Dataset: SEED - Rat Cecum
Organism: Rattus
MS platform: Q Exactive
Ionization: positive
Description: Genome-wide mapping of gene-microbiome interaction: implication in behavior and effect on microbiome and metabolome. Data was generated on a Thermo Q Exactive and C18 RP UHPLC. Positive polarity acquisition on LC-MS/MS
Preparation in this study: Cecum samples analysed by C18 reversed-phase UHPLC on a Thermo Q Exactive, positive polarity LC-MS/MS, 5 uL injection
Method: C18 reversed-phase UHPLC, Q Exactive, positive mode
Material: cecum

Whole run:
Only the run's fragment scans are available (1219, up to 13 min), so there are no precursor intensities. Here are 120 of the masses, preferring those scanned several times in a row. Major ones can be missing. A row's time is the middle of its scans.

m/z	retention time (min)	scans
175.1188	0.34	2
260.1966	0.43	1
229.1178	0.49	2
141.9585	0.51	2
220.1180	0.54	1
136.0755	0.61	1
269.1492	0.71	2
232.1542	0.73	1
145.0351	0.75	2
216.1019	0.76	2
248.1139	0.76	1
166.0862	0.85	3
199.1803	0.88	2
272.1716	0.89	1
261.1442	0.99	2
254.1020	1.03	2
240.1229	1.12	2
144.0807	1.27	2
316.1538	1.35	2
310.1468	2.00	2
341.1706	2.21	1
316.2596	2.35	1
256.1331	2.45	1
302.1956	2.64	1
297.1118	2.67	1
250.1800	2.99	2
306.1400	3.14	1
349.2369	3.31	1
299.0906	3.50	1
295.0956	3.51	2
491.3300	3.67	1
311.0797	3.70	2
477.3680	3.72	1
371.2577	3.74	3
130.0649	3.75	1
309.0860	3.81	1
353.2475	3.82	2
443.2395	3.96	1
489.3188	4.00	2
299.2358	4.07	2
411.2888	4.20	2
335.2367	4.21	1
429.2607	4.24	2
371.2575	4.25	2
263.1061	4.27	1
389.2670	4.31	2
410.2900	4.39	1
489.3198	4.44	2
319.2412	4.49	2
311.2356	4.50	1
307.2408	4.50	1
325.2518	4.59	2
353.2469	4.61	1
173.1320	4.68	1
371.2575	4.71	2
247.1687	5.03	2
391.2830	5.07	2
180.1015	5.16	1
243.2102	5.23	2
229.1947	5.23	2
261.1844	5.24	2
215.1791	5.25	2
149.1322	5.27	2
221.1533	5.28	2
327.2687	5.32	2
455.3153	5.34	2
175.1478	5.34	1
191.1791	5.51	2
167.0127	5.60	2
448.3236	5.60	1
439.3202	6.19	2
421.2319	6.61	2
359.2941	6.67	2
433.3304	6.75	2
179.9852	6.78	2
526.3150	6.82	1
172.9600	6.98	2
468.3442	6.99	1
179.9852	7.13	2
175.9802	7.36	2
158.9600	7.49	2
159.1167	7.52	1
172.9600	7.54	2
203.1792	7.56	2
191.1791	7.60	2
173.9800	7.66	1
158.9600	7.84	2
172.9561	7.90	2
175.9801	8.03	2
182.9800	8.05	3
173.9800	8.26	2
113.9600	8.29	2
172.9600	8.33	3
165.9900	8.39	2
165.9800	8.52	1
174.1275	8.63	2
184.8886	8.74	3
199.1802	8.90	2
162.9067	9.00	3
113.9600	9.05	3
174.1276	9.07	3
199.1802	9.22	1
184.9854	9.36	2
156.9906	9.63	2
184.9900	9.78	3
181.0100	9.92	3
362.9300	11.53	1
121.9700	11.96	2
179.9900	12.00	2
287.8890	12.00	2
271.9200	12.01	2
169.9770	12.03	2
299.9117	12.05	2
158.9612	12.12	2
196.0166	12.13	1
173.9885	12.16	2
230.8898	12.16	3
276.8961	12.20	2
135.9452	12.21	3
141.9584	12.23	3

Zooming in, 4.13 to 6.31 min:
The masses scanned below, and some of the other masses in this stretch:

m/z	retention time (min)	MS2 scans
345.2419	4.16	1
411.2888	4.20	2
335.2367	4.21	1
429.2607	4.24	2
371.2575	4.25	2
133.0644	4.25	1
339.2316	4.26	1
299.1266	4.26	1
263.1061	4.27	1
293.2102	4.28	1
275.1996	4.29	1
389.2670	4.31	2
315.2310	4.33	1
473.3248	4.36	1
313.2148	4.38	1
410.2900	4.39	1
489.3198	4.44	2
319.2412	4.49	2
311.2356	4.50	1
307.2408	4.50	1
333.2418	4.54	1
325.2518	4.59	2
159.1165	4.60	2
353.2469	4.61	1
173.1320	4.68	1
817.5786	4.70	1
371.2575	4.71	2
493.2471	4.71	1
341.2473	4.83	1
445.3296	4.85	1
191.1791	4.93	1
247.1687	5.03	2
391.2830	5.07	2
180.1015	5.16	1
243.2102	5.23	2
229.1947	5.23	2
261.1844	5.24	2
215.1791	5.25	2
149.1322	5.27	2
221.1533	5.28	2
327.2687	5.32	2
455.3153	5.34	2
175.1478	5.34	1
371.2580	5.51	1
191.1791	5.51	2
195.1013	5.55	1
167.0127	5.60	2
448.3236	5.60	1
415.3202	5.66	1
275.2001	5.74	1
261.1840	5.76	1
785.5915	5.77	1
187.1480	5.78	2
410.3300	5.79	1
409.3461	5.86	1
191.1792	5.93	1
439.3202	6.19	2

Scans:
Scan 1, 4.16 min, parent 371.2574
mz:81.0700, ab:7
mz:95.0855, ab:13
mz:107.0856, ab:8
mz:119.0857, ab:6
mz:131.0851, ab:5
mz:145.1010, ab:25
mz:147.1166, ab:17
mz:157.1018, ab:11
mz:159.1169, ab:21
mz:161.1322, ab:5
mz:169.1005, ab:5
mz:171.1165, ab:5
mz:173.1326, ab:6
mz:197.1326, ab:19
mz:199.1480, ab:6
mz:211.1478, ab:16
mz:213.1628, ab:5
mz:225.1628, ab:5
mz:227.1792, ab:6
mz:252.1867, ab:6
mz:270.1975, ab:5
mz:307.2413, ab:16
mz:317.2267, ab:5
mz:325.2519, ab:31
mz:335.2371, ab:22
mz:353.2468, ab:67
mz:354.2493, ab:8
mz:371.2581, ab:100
Ion formula C24H35O3+; adduct and structure open. Class: Steroids and steroid derivatives.
Peaks: m/z 81.0700 C6H9+; m/z 95.0855 C7H11+; m/z 107.0856 C8H11+; m/z 119.0857 C9H11+; m/z 131.0851 C10H11+; m/z 145.1010 C11H13+; m/z 147.1166 C11H15+; m/z 157.1018 C12H13+; m/z 159.1169 C12H15+; m/z 161.1322 C12H17+; m/z 169.1005 C13H13+; m/z 171.1165 C13H15+; m/z 173.1326 C13H17+; m/z 197.1326 C15H17+; m/z 199.1480 C15H19+; m/z 211.1478 C16H19+; m/z 213.1628 C16H21+; m/z 225.1628 C17H21+; m/z 227.1792 C17H23+; m/z 307.2413 C23H31+ (CH2O2 + H2O lost); m/z 317.2267 C24H29+ (3 H2O lost); m/z 325.2519 C23H33O+ (CH2O2 lost); m/z 335.2371 C24H31O+ (2 H2O lost); m/z 353.2468 C24H33O2+ (H2O lost); m/z 371.2581 C24H35O3+ precursor

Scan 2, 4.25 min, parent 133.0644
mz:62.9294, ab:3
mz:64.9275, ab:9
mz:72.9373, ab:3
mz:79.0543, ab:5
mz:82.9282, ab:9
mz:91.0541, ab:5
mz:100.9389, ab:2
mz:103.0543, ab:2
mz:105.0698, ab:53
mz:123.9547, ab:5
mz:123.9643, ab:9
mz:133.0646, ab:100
Ion formula C9H9O+; adduct and structure open.
Peaks: m/z 79.0543 C6H7+ (C3H2O lost); m/z 91.0541 C7H7+ (C2H2O lost); m/z 103.0543 C8H7+ (CH2O lost); m/z 105.0698 C8H9+ (CO lost); m/z 133.0646 C9H9O+ precursor
Chance of each structure: indan-2-one, O=C1Cc2ccccc2C1 as [M+H]+ (5%); Phenylacetylcarbinol, CC(=O)C(O)c1ccccc1 as [M+H-H2O]+ (4%); 1-[4-(hydroxymethyl)phenyl]ethanone, CC(=O)c1ccc(CO)cc1 as [M+H-H2O]+ (4%); other (87%)

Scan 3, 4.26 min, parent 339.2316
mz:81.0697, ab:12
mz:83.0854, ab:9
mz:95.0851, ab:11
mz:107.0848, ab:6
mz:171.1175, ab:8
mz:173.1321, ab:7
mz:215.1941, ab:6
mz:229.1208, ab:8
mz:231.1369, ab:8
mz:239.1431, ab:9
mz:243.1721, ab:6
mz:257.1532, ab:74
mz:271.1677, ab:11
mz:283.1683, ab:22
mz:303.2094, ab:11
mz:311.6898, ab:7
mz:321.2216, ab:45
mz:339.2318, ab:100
Tentative composition C23H31O2+.
Peaks: m/z 81.0697 C6H9+; m/z 83.0854 C6H11+; m/z 95.0851 C7H11+; m/z 107.0848 C8H11+; m/z 171.1175 C13H15+; m/z 173.1321 C13H17+; m/z 231.1369 C15H19O2+; m/z 239.1431 C17H19O+; m/z 257.1532 C17H21O2+ (C6H10 lost); m/z 271.1677 C18H23O2+ (C5H8 lost); m/z 283.1683 C19H23O2+ (C4H8 lost); m/z 303.2094 C23H27+ (2 H2O lost); m/z 321.2216 C23H29O+ (H2O lost); m/z 339.2318 C23H31O2+ precursor

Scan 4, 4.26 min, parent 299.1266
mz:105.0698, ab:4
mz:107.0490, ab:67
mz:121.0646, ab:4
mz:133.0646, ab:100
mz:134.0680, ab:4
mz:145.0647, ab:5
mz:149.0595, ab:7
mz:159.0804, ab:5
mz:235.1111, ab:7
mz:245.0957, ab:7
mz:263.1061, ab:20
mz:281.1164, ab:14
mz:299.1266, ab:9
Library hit: Enterolactone; C18H18O4; [M+H]+; O=C1OCC(Cc2cccc(O)c2)C1Cc1cccc(O)c1. (Lignans, neolignans and related compounds > Furanoid lignans).
Peaks: m/z 105.0698 C8H9+; m/z 107.0490 C7H7O+ (*Cc1cccc(O)c1); m/z 121.0646 C8H9O+; m/z 133.0646 C9H9O+; m/z 145.0647 C10H9O+; m/z 149.0595 C9H9O2+; m/z 159.0804 C11H11O+; m/z 235.1111 C17H15O+ (CH2O2 + H2O lost); m/z 245.0957 C18H13O+ (3 H2O lost); m/z 263.1061 C18H15O2+ (2 H2O lost); m/z 281.1164 C18H17O3+ (H2O lost); m/z 299.1266 C18H19O4+ precursor

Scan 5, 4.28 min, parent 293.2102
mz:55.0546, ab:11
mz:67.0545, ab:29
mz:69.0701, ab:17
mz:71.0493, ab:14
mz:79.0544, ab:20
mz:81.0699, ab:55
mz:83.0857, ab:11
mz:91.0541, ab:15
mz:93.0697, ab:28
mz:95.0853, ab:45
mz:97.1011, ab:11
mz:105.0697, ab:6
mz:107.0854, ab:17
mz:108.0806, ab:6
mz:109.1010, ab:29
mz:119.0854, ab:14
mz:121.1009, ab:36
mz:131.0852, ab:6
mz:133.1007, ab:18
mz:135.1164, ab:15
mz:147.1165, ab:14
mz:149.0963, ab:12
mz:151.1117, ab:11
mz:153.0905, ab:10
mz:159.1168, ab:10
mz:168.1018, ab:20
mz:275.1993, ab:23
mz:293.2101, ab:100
Ion formula C18H29O3+; adduct and structure open. Class: Fatty Acyls.
Peaks: m/z 55.0546 C4H7+; m/z 67.0545 C5H7+; m/z 69.0701 C5H9+; m/z 71.0493 C4H7O+; m/z 79.0544 C6H7+; m/z 81.0699 C6H9+; m/z 83.0857 C6H11+; m/z 91.0541 C7H7+; m/z 93.0697 C7H9+; m/z 95.0853 C7H11+; m/z 97.1011 C7H13+; m/z 105.0697 C8H9+; m/z 107.0854 C8H11+; m/z 109.1010 C8H13+; m/z 119.0854 C9H11+; m/z 121.1009 C9H13+; m/z 131.0852 C10H11+; m/z 133.1007 C10H13+; m/z 135.1164 C10H15+; m/z 147.1165 C11H15+; m/z 149.0963 C10H13O+; m/z 151.1117 C10H15O+; m/z 153.0905 C9H13O2+; m/z 159.1168 C12H15+; m/z 275.1993 C18H27O2+ (H2O lost); m/z 293.2101 C18H29O3+ precursor

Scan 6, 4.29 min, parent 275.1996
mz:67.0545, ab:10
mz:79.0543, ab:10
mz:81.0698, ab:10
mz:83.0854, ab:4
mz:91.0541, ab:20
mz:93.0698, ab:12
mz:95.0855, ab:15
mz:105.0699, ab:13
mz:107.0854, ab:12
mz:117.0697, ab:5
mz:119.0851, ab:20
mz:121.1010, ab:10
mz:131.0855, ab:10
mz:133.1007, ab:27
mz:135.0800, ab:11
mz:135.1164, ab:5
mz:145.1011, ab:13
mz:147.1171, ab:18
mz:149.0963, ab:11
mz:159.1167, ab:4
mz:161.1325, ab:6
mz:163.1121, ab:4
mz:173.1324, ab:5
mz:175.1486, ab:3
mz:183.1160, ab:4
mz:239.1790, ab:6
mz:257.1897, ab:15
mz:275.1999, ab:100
Ion formula C18H27O2+; adduct and structure open. Class: Fatty Acyls.
Peaks: m/z 67.0545 C5H7+; m/z 79.0543 C6H7+; m/z 81.0698 C6H9+; m/z 83.0854 C6H11+; m/z 91.0541 C7H7+; m/z 93.0698 C7H9+; m/z 95.0855 C7H11+; m/z 105.0699 C8H9+; m/z 107.0854 C8H11+; m/z 117.0697 C9H9+; m/z 119.0851 C9H11+; m/z 121.1010 C9H13+; m/z 131.0855 C10H11+; m/z 133.1007 C10H13+; m/z 135.0800 C9H11O+; m/z 135.1164 C10H15+; m/z 145.1011 C11H13+; m/z 147.1171 C11H15+; m/z 149.0963 C10H13O+; m/z 159.1167 C12H15+; m/z 161.1325 C12H17+; m/z 163.1121 C11H15O+; m/z 173.1324 C13H17+; m/z 175.1486 C13H19+; m/z 239.1790 C18H23+ (2 H2O lost); m/z 257.1897 C18H25O+ (H2O lost); m/z 275.1999 C18H27O2+ precursor

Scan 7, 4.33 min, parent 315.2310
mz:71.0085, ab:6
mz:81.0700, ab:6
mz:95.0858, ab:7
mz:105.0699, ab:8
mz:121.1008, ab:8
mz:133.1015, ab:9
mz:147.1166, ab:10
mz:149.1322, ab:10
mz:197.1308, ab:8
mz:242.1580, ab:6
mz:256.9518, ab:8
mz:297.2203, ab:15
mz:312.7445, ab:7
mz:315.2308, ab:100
Ion formula C21H31O2+; adduct and structure open.
Peaks: m/z 81.0700 C6H9+; m/z 95.0858 C7H11+; m/z 105.0699 C8H9+; m/z 121.1008 C9H13+; m/z 133.1015 C10H13+; m/z 147.1166 C11H15+; m/z 149.1322 C11H17+; m/z 297.2203 C21H29O+ (H2O lost); m/z 315.2308 C21H31O2+ precursor

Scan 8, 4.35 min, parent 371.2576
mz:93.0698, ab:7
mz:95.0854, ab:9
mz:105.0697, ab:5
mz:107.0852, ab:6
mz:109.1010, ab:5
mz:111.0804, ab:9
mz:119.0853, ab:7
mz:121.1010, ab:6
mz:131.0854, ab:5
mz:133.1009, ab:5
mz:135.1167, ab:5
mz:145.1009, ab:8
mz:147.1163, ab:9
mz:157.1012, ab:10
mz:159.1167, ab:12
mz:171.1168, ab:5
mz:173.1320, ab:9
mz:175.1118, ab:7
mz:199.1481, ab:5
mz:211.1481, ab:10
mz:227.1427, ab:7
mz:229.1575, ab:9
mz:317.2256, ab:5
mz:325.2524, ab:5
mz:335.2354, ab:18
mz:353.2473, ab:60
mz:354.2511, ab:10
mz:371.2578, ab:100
Ion formula C24H35O3+; adduct and structure open. Class: Steroids and steroid derivatives.
Peaks: m/z 93.0698 C7H9+; m/z 95.0854 C7H11+; m/z 105.0697 C8H9+; m/z 107.0852 C8H11+; m/z 109.1010 C8H13+; m/z 111.0804 C7H11O+; m/z 119.0853 C9H11+; m/z 121.1010 C9H13+; m/z 131.0854 C10H11+; m/z 133.1009 C10H13+; m/z 135.1167 C10H15+; m/z 145.1009 C11H13+; m/z 147.1163 C11H15+; m/z 157.1012 C12H13+; m/z 159.1167 C12H15+; m/z 171.1168 C13H15+; m/z 173.1320 C13H17+; m/z 175.1118 C12H15O+; m/z 199.1481 C15H19+; m/z 211.1481 C16H19+; m/z 227.1427 C16H19O+; m/z 229.1575 C16H21O+; m/z 317.2256 C24H29+ (3 H2O lost); m/z 325.2524 C23H33O+ (CH2O2 lost); m/z 335.2354 C24H31O+ (2 H2O lost); m/z 353.2473 C24H33O2+ (H2O lost); m/z 371.2578 C24H35O3+ precursor

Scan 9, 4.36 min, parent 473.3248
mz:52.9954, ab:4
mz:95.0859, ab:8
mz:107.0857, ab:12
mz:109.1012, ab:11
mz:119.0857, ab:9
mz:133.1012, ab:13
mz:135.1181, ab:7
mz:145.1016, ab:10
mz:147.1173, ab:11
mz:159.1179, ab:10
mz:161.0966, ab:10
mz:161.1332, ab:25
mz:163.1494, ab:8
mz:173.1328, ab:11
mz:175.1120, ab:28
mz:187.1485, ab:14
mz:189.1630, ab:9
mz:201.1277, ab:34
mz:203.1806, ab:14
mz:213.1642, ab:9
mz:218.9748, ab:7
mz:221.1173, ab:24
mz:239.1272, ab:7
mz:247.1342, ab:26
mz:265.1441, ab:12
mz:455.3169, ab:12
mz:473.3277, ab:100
Ion formula C29H45O5+; adduct and structure open. Class: Prenol lipids.
Peaks: m/z 95.0859 C7H11+; m/z 107.0857 C8H11+; m/z 109.1012 C8H13+; m/z 119.0857 C9H11+; m/z 133.1012 C10H13+; m/z 145.1016 C11H13+; m/z 147.1173 C11H15+; m/z 161.0966 C11H13O+; m/z 161.1332 C12H17+; m/z 173.1328 C13H17+; m/z 175.1120 C12H15O+; m/z 187.1485 C14H19+; m/z 189.1630 C14H21+; m/z 201.1277 C14H17O+; m/z 213.1642 C16H21+; m/z 221.1173 C13H17O3+; m/z 239.1272 C13H19O4+; m/z 265.1441 C15H21O4+; m/z 455.3169 C29H43O4+ (H2O lost); m/z 473.3277 C29H45O5+ precursor

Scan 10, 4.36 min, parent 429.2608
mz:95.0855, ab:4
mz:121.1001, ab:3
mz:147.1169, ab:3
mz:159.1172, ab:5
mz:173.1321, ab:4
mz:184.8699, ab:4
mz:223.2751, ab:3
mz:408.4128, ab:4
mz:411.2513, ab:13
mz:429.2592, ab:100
Ion formula C24H38NaO5+; adduct and structure open.
Peaks: m/z 95.0855 C7H11+; m/z 121.1001 C9H13+; m/z 147.1169 C11H15+; m/z 159.1172 C12H15+; m/z 173.1321 C13H17+; m/z 411.2513 C24H36NaO4+ (H2O lost); m/z 429.2592 C24H38NaO5+ precursor

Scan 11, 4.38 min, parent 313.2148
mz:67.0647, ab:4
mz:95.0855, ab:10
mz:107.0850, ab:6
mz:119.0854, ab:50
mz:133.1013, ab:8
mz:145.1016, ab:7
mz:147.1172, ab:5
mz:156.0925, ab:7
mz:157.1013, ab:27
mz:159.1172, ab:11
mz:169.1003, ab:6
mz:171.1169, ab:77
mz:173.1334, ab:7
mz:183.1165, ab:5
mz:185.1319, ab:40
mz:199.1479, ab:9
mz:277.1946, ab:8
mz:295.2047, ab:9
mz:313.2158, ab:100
Tentative composition C21H29O2+.
Peaks: m/z 95.0855 C7H11+; m/z 107.0850 C8H11+; m/z 119.0854 C9H11+; m/z 133.1013 C10H13+; m/z 145.1016 C11H13+; m/z 147.1172 C11H15+; m/z 157.1013 C12H13+; m/z 159.1172 C12H15+; m/z 169.1003 C13H13+; m/z 171.1169 C13H15+; m/z 183.1165 C14H15+; m/z 185.1319 C14H17+; m/z 199.1479 C15H19+; m/z 277.1946 C21H25+ (2 H2O lost); m/z 295.2047 C21H27O+ (H2O lost); m/z 313.2158 C21H29O2+ precursor

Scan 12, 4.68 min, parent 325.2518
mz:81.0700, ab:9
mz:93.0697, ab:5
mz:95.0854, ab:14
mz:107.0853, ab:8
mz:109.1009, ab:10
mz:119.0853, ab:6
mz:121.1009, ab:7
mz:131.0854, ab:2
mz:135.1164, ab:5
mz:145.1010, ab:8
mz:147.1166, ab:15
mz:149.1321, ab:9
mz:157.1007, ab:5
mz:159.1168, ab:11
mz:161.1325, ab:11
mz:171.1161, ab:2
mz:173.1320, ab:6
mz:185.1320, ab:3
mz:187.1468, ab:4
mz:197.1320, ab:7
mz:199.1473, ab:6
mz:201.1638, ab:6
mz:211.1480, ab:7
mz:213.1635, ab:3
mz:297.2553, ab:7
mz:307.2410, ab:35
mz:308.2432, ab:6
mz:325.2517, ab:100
Ion formula C23H33O+; adduct and structure open.
Peaks: m/z 81.0700 C6H9+; m/z 93.0697 C7H9+; m/z 95.0854 C7H11+; m/z 107.0853 C8H11+; m/z 109.1009 C8H13+; m/z 119.0853 C9H11+; m/z 121.1009 C9H13+; m/z 131.0854 C10H11+; m/z 135.1164 C10H15+; m/z 145.1010 C11H13+; m/z 147.1166 C11H15+; m/z 149.1321 C11H17+; m/z 157.1007 C12H13+; m/z 159.1168 C12H15+; m/z 161.1325 C12H17+; m/z 171.1161 C13H15+; m/z 173.1320 C13H17+; m/z 185.1320 C14H17+; m/z 197.1320 C15H17+; m/z 199.1473 C15H19+; m/z 201.1638 C15H21+; m/z 211.1480 C16H19+; m/z 213.1635 C16H21+; m/z 307.2410 C23H31+ (H2O lost); m/z 325.2517 C23H33O+ precursor

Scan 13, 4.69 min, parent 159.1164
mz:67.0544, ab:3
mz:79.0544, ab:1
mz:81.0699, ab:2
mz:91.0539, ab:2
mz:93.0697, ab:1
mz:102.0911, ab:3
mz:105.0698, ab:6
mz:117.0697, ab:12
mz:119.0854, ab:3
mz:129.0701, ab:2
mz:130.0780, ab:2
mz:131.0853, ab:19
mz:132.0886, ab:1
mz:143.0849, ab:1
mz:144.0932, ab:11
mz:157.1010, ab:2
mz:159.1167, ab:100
Ion formula C12H15+; adduct and structure open.
Peaks: m/z 67.0544 C5H7+ (C7H8 lost); m/z 79.0544 C6H7+ (C6H8 lost); m/z 81.0699 C6H9+ (C6H6 lost); m/z 91.0539 C7H7+ (C5H8 lost); m/z 93.0697 C7H9+ (C5H6 lost); m/z 105.0698 C8H9+ (C4H6 lost); m/z 117.0697 C9H9+ (C3H6 lost); m/z 119.0854 C9H11+ (C3H4 lost); m/z 129.0701 C10H9+ (C2H6 lost); m/z 131.0853 C10H11+ (C2H4 lost); m/z 143.0849 C11H11+ (CH4 lost); m/z 144.0932 C11H12+•; m/z 159.1167 C12H15+ precursor

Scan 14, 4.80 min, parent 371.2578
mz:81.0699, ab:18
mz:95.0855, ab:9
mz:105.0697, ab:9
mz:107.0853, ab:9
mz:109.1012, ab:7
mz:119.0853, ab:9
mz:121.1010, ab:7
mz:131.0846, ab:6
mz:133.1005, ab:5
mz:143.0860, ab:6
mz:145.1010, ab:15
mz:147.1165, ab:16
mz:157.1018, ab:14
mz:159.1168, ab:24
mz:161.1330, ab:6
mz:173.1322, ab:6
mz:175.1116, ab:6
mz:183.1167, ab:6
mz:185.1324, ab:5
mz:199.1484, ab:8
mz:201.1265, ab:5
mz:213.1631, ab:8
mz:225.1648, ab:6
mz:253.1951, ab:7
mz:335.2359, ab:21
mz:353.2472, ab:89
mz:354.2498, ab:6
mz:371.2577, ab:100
Ion formula C24H35O3+; adduct and structure open. Class: Steroids and steroid derivatives.
Peaks: m/z 81.0699 C6H9+; m/z 95.0855 C7H11+; m/z 105.0697 C8H9+; m/z 107.0853 C8H11+; m/z 109.1012 C8H13+; m/z 119.0853 C9H11+; m/z 121.1010 C9H13+; m/z 131.0846 C10H11+; m/z 133.1005 C10H13+; m/z 143.0860 C11H11+; m/z 145.1010 C11H13+; m/z 147.1165 C11H15+; m/z 157.1018 C12H13+; m/z 159.1168 C12H15+; m/z 161.1330 C12H17+; m/z 173.1322 C13H17+; m/z 175.1116 C12H15O+; m/z 183.1167 C14H15+; m/z 185.1324 C14H17+; m/z 199.1484 C15H19+; m/z 201.1265 C14H17O+; m/z 213.1631 C16H21+; m/z 253.1951 C19H25+; m/z 335.2359 C24H31O+ (2 H2O lost); m/z 353.2472 C24H33O2+ (H2O lost); m/z 371.2577 C24H35O3+ precursor

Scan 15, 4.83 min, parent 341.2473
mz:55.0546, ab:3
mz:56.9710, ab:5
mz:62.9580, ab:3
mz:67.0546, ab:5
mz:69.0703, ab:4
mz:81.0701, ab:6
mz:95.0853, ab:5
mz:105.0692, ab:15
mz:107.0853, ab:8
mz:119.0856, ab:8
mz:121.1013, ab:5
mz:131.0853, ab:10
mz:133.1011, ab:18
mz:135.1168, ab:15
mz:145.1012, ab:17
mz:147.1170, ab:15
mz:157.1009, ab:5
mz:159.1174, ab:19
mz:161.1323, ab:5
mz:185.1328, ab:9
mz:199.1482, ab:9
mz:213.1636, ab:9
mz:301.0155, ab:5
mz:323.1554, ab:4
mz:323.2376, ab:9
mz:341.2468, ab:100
C23H33O2+; most likely C23H36O4 as [M+H-2H2O]+. No structure assigned. Class: Steroids and steroid derivatives.
Peaks: m/z 55.0546 C4H7+; m/z 67.0546 C5H7+; m/z 69.0703 C5H9+; m/z 81.0701 C6H9+; m/z 95.0853 C7H11+; m/z 105.0692 C8H9+; m/z 107.0853 C8H11+; m/z 119.0856 C9H11+; m/z 121.1013 C9H13+; m/z 131.0853 C10H11+; m/z 133.1011 C10H13+; m/z 135.1168 C10H15+; m/z 145.1012 C11H13+; m/z 147.1170 C11H15+; m/z 157.1009 C12H13+; m/z 159.1174 C12H15+; m/z 161.1323 C12H17+; m/z 185.1328 C14H17+; m/z 199.1482 C15H19+; m/z 213.1636 C16H21+; m/z 323.2376 C23H31O+ (H2O lost); m/z 341.2468 C23H33O2+ precursor

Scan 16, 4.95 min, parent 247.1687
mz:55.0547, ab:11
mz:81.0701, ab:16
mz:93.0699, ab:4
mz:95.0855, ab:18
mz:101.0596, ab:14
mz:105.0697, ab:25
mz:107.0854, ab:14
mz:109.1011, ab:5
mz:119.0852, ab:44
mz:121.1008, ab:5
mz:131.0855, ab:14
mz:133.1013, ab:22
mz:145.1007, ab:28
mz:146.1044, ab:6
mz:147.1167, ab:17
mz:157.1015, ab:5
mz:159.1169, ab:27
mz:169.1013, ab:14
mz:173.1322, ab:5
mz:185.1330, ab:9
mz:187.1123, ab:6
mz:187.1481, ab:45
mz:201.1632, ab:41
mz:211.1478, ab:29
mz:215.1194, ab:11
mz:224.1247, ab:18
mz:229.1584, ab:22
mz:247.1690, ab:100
Ion formula C16H23O2+; adduct and structure open.
Peaks: m/z 55.0547 C4H7+; m/z 81.0701 C6H9+; m/z 93.0699 C7H9+; m/z 95.0855 C7H11+; m/z 101.0596 C5H9O2+; m/z 105.0697 C8H9+; m/z 107.0854 C8H11+; m/z 109.1011 C8H13+; m/z 119.0852 C9H11+; m/z 121.1008 C9H13+; m/z 131.0855 C10H11+; m/z 133.1013 C10H13+; m/z 145.1007 C11H13+; m/z 147.1167 C11H15+; m/z 157.1015 C12H13+ (C4H10O2 lost); m/z 159.1169 C12H15+ (C4H8O2 lost); m/z 169.1013 C13H13+; m/z 173.1322 C13H17+ (C3H6O2 lost); m/z 185.1330 C14H17+ (C2H6O2 lost); m/z 187.1123 C13H15O+ (C3H8O lost); m/z 187.1481 C14H19+ (C2H4O2 lost); m/z 201.1632 C15H21+ (CH2O2 lost); m/z 211.1478 C16H19+ (2 H2O lost); m/z 229.1584 C16H21O+ (H2O lost); m/z 247.1690 C16H23O2+ precursor

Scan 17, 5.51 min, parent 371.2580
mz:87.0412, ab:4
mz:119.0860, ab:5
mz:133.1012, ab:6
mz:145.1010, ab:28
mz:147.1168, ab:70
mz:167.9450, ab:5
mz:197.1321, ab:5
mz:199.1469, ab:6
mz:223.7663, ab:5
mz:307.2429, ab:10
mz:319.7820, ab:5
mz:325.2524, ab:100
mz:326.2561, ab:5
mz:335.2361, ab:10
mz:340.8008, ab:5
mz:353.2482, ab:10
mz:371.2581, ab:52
Ion formula C24H35O3+; adduct and structure open.
Peaks: m/z 119.0860 C9H11+; m/z 133.1012 C10H13+; m/z 145.1010 C11H13+; m/z 147.1168 C11H15+; m/z 197.1321 C15H17+; m/z 199.1469 C15H19+; m/z 307.2429 C23H31+ (CH2O2 + H2O lost); m/z 325.2524 C23H33O+ (CH2O2 lost); m/z 335.2361 C24H31O+ (2 H2O lost); m/z 353.2482 C24H33O2+ (H2O lost); m/z 371.2581 C24H35O3+ precursor

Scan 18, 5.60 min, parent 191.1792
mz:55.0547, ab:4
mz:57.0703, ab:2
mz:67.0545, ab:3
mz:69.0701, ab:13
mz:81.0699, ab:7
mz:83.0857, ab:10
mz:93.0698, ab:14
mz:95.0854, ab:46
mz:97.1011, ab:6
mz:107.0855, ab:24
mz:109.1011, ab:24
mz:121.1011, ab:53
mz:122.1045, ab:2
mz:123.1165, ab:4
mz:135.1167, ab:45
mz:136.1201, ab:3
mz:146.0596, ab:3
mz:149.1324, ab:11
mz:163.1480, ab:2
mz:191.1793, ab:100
Ion formula C14H23+; adduct and structure open.
Peaks: m/z 55.0547 C4H7+; m/z 57.0703 C4H9+; m/z 67.0545 C5H7+; m/z 69.0701 C5H9+; m/z 81.0699 C6H9+; m/z 83.0857 C6H11+; m/z 93.0698 C7H9+ (C7H14 lost); m/z 95.0854 C7H11+ (C7H12 lost); m/z 97.1011 C7H13+ (C7H10 lost); m/z 107.0855 C8H11+ (C6H12 lost); m/z 109.1011 C8H13+ (C6H10 lost); m/z 121.1011 C9H13+ (C5H10 lost); m/z 123.1165 C9H15+ (C5H8 lost); m/z 135.1167 C10H15+ (C4H8 lost); m/z 149.1324 C11H17+ (C3H6 lost); m/z 163.1480 C12H19+ (C2H4 lost); m/z 191.1793 C14H23+ precursor

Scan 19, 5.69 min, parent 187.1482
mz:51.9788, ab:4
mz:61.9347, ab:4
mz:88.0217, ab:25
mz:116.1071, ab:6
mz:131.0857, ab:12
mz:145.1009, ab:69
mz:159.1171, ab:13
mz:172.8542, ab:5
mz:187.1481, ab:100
Ion formula C14H19+; adduct and structure open.
Peaks: m/z 131.0857 C10H11+ (C4H8 lost); m/z 145.1009 C11H13+ (C3H6 lost); m/z 159.1171 C12H15+ (C2H4 lost); m/z 187.1481 C14H19+ precursor

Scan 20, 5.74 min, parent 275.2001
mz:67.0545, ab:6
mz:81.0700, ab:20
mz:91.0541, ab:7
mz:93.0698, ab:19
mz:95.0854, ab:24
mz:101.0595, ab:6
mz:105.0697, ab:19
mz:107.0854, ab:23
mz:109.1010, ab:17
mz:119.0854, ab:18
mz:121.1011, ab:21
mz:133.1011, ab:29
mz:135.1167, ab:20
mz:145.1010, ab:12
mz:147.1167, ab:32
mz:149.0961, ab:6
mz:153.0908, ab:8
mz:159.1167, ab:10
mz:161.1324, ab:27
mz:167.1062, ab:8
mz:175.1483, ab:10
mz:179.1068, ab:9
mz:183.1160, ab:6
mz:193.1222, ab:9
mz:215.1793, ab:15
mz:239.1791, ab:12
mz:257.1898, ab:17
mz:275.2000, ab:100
Ion formula C18H27O2+; adduct and structure open. Class: Fatty Acyls.
Peaks: m/z 67.0545 C5H7+; m/z 81.0700 C6H9+; m/z 91.0541 C7H7+; m/z 93.0698 C7H9+; m/z 95.0854 C7H11+; m/z 101.0595 C5H9O2+; m/z 105.0697 C8H9+; m/z 107.0854 C8H11+; m/z 109.1010 C8H13+; m/z 119.0854 C9H11+; m/z 121.1011 C9H13+; m/z 133.1011 C10H13+; m/z 135.1167 C10H15+; m/z 145.1010 C11H13+; m/z 147.1167 C11H15+; m/z 149.0961 C10H13O+; m/z 153.0908 C9H13O2+; m/z 159.1167 C12H15+; m/z 161.1324 C12H17+; m/z 167.1062 C10H15O2+; m/z 175.1483 C13H19+; m/z 179.1068 C11H15O2+ (C7H12 lost); m/z 193.1222 C12H17O2+ (C6H10 lost); m/z 215.1793 C16H23+ (C2H4O2 lost); m/z 239.1791 C18H23+ (2 H2O lost); m/z 257.1898 C18H25O+ (H2O lost); m/z 275.2000 C18H27O2+ precursor

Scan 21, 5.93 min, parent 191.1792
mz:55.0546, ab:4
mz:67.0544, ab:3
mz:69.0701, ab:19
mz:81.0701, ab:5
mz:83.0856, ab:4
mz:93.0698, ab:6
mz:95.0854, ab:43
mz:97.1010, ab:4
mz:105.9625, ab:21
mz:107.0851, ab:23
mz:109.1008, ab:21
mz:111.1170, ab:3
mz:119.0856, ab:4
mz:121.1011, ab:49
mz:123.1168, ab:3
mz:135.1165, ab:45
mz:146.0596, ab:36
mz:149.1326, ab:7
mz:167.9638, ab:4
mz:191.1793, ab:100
Ion formula C14H23+; adduct and structure open.
Peaks: m/z 55.0546 C4H7+; m/z 67.0544 C5H7+; m/z 69.0701 C5H9+; m/z 81.0701 C6H9+; m/z 83.0856 C6H11+; m/z 93.0698 C7H9+ (C7H14 lost); m/z 95.0854 C7H11+ (C7H12 lost); m/z 97.1010 C7H13+ (C7H10 lost); m/z 107.0851 C8H11+ (C6H12 lost); m/z 109.1008 C8H13+ (C6H10 lost); m/z 111.1170 C8H15+ (C6H8 lost); m/z 119.0856 C9H11+ (C5H12 lost); m/z 121.1011 C9H13+ (C5H10 lost); m/z 123.1168 C9H15+ (C5H8 lost); m/z 135.1165 C10H15+ (C4H8 lost); m/z 149.1326 C11H17+ (C3H6 lost); m/z 191.1793 C14H23+ precursor

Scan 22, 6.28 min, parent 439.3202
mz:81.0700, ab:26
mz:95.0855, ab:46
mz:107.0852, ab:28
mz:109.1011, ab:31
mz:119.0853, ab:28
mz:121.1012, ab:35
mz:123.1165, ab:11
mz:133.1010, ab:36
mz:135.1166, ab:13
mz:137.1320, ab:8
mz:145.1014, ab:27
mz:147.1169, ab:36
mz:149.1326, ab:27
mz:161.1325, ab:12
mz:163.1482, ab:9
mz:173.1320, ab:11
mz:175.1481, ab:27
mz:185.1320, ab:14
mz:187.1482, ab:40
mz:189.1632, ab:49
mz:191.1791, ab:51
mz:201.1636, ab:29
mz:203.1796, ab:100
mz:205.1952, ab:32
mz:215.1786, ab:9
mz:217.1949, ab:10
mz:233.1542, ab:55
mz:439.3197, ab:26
Ion formula C29H43O3+; adduct and structure open.
Peaks: m/z 81.0700 C6H9+; m/z 95.0855 C7H11+; m/z 107.0852 C8H11+; m/z 109.1011 C8H13+; m/z 119.0853 C9H11+; m/z 121.1012 C9H13+; m/z 123.1165 C9H15+; m/z 133.1010 C10H13+; m/z 135.1166 C10H15+; m/z 137.1320 C10H17+; m/z 145.1014 C11H13+; m/z 147.1169 C11H15+; m/z 149.1326 C11H17+; m/z 161.1325 C12H17+; m/z 163.1482 C12H19+; m/z 173.1320 C13H17+; m/z 175.1481 C13H19+; m/z 185.1320 C14H17+; m/z 187.1482 C14H19+; m/z 189.1632 C14H21+; m/z 191.1791 C14H23+; m/z 201.1636 C15H21+; m/z 203.1796 C15H23+; m/z 205.1952 C15H25+; m/z 215.1786 C16H23+; m/z 217.1949 C16H25+; m/z 233.1542 C15H21O2+; m/z 439.3197 C29H43O3+ precursor

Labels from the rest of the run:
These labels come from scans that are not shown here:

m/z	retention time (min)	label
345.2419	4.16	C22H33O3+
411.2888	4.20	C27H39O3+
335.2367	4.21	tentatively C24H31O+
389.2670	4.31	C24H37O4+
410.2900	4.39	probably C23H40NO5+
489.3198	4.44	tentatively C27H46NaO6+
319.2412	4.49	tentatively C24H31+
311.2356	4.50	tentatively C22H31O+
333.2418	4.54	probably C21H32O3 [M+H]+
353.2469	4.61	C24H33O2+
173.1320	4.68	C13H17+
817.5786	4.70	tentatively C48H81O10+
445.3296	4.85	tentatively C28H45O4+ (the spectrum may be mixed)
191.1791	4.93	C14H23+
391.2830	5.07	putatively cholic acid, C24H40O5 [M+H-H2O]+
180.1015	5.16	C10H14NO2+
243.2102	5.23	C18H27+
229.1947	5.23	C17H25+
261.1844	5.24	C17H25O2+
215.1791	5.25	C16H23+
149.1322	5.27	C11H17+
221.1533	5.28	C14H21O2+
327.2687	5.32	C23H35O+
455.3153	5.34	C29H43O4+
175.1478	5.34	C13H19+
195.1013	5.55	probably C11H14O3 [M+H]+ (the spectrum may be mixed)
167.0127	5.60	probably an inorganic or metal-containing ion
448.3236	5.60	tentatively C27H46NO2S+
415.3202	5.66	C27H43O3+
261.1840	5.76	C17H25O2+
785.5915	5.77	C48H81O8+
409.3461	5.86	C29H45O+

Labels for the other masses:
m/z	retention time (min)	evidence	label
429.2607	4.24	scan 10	C24H38NaO5+
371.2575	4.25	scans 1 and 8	C24H35O3+
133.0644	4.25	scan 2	C9H9O+
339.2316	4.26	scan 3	tentatively C23H31O2+
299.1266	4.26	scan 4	putatively Enterolactone, C18H18O4 [M+H]+
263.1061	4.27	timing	probably [M+H-2H2O]+ of the molecule that gives 299.1266 (putatively Enterolactone)
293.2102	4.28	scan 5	C18H29O3+
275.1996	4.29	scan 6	C18H27O2+
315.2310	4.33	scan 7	C21H31O2+
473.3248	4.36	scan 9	C29H45O5+
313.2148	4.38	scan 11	tentatively C21H29O2+
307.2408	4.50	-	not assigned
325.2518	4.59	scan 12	C23H33O+
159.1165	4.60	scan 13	C12H15+
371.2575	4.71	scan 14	C24H35O3+
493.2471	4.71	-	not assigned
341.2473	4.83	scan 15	probably C23H36O4 [M+H-2H2O]+
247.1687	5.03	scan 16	C16H23O2+
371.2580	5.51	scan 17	C24H35O3+
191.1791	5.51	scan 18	C14H23+
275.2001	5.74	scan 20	C18H27O2+
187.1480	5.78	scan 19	C14H19+
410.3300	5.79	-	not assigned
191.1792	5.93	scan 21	C14H23+
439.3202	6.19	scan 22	C29H43O3+

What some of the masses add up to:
- At 4.26 min, 2 masses probably come from one molecule, putatively Enterolactone (C18H18O4): 299.1266 [M+H]+ and 263.1061 [M+H-2H2O]+.